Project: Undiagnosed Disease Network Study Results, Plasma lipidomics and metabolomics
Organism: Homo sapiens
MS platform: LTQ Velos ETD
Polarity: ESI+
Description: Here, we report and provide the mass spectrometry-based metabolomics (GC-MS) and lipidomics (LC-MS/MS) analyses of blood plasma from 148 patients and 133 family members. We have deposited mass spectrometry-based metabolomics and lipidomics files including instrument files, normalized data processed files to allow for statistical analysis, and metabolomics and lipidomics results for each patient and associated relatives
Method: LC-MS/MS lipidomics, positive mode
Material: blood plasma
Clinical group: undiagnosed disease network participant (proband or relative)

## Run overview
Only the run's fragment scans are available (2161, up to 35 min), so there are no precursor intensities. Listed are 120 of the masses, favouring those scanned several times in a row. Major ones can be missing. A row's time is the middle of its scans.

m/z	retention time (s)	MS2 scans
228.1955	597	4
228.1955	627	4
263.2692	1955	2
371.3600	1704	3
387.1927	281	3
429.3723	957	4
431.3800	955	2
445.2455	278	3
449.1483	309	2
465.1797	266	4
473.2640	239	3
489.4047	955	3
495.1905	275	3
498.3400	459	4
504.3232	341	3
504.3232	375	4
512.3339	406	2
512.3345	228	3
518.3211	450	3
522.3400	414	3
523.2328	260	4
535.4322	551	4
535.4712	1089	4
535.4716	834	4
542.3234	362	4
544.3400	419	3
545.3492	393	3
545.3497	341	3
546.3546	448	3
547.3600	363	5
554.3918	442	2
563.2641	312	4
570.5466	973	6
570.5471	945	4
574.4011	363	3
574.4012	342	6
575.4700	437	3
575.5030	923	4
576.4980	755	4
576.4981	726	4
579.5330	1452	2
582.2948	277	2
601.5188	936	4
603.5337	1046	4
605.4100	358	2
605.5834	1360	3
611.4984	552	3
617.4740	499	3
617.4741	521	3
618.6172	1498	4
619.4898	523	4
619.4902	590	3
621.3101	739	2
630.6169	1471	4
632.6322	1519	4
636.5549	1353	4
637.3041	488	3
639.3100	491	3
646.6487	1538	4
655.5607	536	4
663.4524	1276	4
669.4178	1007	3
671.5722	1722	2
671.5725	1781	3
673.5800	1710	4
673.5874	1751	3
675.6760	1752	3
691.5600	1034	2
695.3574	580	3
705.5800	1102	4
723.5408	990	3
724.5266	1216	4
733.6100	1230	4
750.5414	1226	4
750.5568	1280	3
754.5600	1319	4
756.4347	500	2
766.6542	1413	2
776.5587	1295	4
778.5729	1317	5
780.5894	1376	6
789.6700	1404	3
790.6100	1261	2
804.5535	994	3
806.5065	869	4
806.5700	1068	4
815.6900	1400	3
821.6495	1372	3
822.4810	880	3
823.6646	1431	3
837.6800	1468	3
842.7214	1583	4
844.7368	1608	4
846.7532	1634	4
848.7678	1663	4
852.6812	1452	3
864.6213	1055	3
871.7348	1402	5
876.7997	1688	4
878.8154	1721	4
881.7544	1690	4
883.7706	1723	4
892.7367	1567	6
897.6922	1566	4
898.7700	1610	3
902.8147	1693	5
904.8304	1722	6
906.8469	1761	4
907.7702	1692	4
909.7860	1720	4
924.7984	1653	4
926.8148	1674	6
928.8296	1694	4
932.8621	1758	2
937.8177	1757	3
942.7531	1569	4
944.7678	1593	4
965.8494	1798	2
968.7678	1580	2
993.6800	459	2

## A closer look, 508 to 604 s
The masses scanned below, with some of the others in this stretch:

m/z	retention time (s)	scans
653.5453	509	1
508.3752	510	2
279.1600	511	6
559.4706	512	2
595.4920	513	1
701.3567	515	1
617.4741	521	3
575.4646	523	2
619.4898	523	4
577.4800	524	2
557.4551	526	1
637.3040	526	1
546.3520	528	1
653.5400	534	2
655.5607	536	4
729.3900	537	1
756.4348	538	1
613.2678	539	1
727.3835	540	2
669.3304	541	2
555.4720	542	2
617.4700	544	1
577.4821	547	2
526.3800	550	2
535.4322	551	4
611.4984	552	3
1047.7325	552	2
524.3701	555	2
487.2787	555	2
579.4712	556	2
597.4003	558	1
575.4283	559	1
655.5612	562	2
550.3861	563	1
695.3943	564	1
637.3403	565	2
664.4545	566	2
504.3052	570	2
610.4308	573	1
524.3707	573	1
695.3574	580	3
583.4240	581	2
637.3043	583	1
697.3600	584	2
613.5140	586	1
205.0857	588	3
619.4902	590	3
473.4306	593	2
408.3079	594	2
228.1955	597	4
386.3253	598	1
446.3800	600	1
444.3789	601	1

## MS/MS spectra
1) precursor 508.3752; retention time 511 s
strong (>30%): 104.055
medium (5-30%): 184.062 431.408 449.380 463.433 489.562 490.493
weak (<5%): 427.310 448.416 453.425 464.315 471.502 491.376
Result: Ion formula probably C26H55NO6P+. This scan alone may not settle the call. Some main peaks are unassigned, so the spectrum may be mixed.

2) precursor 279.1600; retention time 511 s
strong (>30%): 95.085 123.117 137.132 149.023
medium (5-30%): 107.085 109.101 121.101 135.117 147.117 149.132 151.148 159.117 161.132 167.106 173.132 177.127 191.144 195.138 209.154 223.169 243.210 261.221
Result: C16H23O4+; most likely C16H22O4 as [M+H]+. No structure assigned. Class: Benzene and substituted derivatives.
Peak assignments: 223.169 C14H23O2+; 209.154 C13H21O2+; 195.138 C12H19O2+; 191.144 C13H19O+; 177.127 C12H17O+; 173.132 C13H17+; 167.106 C10H15O2+; 161.132 C12H17+; 159.117 C12H15+; 151.148 C11H19+; 149.132 C11H17+; 149.023 C8H5O3+; 147.117 C11H15+; 137.132 C10H17+; 135.117 C10H15+; 123.117 C9H15+; 121.101 C9H13+; 109.101 C8H13+; 107.085 C8H11+; 95.085 C7H11+

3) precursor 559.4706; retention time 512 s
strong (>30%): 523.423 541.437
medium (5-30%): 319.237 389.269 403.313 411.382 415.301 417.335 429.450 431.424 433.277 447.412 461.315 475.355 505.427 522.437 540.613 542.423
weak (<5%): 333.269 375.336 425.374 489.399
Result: The ion is C36H63O4+. This scan alone may not settle the call. Some main peaks are unassigned, so the spectrum may be mixed.

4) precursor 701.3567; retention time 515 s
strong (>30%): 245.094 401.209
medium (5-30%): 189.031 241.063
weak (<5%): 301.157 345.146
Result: Ion formula probably C35H59O10P2+.
Peak assignments: 401.209 C20H34O6P+; 245.094 C11H18O4P+; 241.063 C11H14O4P+; 189.031 C7H10O4P+

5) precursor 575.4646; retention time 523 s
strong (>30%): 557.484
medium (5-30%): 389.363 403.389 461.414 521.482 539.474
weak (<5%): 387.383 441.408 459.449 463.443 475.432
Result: The ion is C36H63O5+. This scan alone may not settle the call. Some main peaks are unassigned, so the spectrum may be mixed.

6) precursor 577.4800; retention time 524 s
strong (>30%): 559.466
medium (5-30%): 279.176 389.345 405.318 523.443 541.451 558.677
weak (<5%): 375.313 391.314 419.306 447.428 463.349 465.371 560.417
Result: The ion is C36H65O5+. This scan alone may not settle the call.

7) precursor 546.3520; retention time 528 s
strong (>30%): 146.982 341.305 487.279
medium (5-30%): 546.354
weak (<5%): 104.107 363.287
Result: Likely the lipid LPC 18:0 (C26H54NO7P, [M+Na]+).
Peak assignments: 546.354 C26H54NNaO7P+ (precursor); 487.279 C23H45NaO7P+; 341.305 C21H41O3+; 146.982 C2H5NaO4P+

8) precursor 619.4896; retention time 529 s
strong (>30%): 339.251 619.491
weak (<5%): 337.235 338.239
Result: Ion formula probably C36H68NaO6+.
Peak assignments: 619.491 C36H68NaO6+ (precursor); 339.251 C18H36NaO4+; 337.235 C18H34NaO4+

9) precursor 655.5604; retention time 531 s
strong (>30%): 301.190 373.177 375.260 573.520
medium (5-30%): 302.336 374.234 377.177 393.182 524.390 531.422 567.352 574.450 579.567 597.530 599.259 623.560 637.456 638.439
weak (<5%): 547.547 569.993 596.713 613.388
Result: Ion formula probably C38H75N2O6+.
Peak assignments: 573.520 C33H69N2O5+; 301.190 C18H25N2O2+

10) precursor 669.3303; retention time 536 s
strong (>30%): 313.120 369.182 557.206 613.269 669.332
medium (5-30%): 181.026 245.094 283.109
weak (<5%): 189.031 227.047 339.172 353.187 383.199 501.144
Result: Neutral losses: C4H8 to 613.269. Ranked ion formulas (unconfirmed): C41H46N2NaO5+, score 0.13.

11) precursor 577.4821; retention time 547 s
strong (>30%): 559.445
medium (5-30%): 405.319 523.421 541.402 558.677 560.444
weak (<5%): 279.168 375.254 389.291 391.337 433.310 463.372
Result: The ion is C36H65O5+. This scan alone may not settle the call. Some main peaks are unassigned, so the spectrum may be mixed.

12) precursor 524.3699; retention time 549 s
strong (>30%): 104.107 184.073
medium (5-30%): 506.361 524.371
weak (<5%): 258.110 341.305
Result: lysophosphatidylcholine; LPC 18:0; C26H54NO7P; [M+H]+. Branching and the place of the chain on the backbone are not determined.
Peak assignments: 524.371 C26H55NO7P+ (precursor); 506.361 C26H53NO6P+; 184.073 C5H15NO4P+; 104.107 C5H14NO+

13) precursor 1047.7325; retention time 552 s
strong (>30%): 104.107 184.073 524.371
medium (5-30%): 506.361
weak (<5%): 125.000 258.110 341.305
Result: Comes out with scan 12, and the two masses fit one molecule, C26H54NO7P, as [M+H]+ there and [2M+H]+ here. The ion is then C52H109N2O14P2+.
Peak assignments: 184.073 C5H15NO4P+; 104.107 C5H14NO+

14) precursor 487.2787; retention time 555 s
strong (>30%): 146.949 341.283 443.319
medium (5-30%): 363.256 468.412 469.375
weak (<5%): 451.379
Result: Ion formula probably C23H45NaO7P+. This scan alone may not settle the call.

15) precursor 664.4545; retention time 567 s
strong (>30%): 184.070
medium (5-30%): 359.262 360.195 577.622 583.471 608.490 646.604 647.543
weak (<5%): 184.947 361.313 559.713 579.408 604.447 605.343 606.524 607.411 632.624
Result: Ion formula probably C34H67NO9P+.

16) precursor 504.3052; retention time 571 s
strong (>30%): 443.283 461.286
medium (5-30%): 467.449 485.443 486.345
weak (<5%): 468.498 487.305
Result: The ion is C23H48NNaO7P+. This scan alone may not settle the call.

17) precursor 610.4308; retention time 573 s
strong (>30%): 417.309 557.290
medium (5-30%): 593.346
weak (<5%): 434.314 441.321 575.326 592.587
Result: Ion formula probably C34H60NO8+. This scan alone may not settle the call.
Peak assignments: 441.321 C25H45O6+

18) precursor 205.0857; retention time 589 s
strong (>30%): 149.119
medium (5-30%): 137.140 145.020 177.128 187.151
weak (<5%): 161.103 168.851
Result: Ion formula probably C12H13O3+. This scan alone may not settle the call. Some main peaks are unassigned, so the spectrum may be mixed.

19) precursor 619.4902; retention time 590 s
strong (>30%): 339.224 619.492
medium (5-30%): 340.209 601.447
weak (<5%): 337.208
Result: Ion formula probably C36H68NaO6+. This scan alone may not settle the call. Some main peaks are unassigned, so the spectrum may be mixed.

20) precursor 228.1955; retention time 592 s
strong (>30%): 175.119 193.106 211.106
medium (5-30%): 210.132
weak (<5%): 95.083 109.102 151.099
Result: Ion formula probably C13H26NO2+. This scan alone may not settle the call. Some main peaks are unassigned, so the spectrum may be mixed.

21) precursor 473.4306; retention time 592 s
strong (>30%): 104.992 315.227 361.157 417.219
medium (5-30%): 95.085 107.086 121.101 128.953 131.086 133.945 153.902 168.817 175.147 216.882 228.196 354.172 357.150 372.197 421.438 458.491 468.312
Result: Fragments with one fitting formula: 131.086 C10H11+, 121.101 C9H13+, 107.086 C8H11+, 95.085 C7H11+.

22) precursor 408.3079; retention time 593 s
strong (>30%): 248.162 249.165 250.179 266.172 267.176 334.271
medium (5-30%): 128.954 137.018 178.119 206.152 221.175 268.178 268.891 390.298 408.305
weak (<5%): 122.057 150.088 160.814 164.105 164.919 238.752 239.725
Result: Ion formula probably C22H43NNaO4+. Another ion of the same compound would help confirm this.
Peak assignments: 408.305 C22H43NNaO4+ (precursor); 390.298 C22H41NNaO3+; 334.271 C19H37NNaO2+; 266.172 C13H25NNaO3+; 250.179 C13H25NNaO2+; 248.162 C13H23NNaO2+; 221.175 C11H25O4+; 206.152 C11H21NNaO+; 164.105 C8H15NNaO+; 150.088 C7H13NNaO+

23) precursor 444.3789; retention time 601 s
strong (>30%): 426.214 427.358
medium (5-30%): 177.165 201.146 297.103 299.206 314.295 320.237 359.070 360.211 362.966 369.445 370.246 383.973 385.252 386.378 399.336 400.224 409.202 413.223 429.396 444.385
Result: Reads as siloxane background ion. This scan alone may not settle the call.

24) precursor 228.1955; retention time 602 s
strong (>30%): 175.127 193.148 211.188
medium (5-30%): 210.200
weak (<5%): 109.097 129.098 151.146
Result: Ion formula probably C13H26NO2+. This scan alone may not settle the call. Some main peaks are unassigned, so the spectrum may be mixed.

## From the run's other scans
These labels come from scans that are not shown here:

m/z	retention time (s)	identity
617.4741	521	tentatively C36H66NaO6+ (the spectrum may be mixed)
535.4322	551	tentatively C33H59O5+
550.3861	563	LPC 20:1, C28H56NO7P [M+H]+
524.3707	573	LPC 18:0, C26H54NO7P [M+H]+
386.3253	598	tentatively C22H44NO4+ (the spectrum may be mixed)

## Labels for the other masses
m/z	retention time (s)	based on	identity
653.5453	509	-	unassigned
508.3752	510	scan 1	tentatively C26H55NO6P+ (the spectrum may be mixed)
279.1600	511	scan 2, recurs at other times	probably C16H22O4 [M+H]+ (perhaps background, or a peak's tail)
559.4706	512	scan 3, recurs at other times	probably C36H63O4+ (the spectrum may be mixed) (perhaps background, or a peak's tail)
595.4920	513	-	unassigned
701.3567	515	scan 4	tentatively C35H59O10P2+
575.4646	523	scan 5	probably C36H63O5+ (the spectrum may be mixed)
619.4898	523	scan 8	tentatively C36H68NaO6+
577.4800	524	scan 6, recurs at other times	probably C36H65O5+ (perhaps background, or a peak's tail)
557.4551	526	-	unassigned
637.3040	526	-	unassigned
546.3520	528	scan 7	likely LPC 18:0, C26H54NO7P [M+Na]+
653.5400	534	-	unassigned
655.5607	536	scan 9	tentatively C38H75N2O6+
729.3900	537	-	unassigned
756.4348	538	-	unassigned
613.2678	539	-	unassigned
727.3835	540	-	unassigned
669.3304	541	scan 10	unassigned
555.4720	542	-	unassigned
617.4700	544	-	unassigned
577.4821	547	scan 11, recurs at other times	probably C36H65O5+ (the spectrum may be mixed) (perhaps background, or a peak's tail)
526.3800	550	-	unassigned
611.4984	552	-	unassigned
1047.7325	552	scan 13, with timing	probably [2M+H]+ of the molecule that gives 524.3701 (LPC 18:0)
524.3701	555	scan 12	LPC 18:0, C26H54NO7P [M+H]+
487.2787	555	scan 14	tentatively C23H45NaO7P+
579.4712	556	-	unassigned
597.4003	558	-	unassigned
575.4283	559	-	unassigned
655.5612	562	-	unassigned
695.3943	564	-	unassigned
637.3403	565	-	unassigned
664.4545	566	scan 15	tentatively C34H67NO9P+
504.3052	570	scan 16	probably C23H48NNaO7P+
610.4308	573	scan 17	tentatively C34H60NO8+
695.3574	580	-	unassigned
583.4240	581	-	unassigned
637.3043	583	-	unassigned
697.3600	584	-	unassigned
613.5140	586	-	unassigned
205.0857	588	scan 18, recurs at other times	tentatively C12H13O3+ (the spectrum may be mixed) (perhaps background, or a peak's tail)
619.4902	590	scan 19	tentatively C36H68NaO6+ (the spectrum may be mixed)
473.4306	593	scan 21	unassigned
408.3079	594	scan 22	tentatively C22H43NNaO4+
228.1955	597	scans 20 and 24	tentatively C13H26NO2+ (the spectrum may be mixed)
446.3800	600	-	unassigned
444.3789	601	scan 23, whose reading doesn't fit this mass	unassigned

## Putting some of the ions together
- At 555 s, 2 masses probably come from one molecule, LPC 18:0 (C26H54NO7P): 524.3701 [M+H]+ and 1047.7325 [2M+H]+.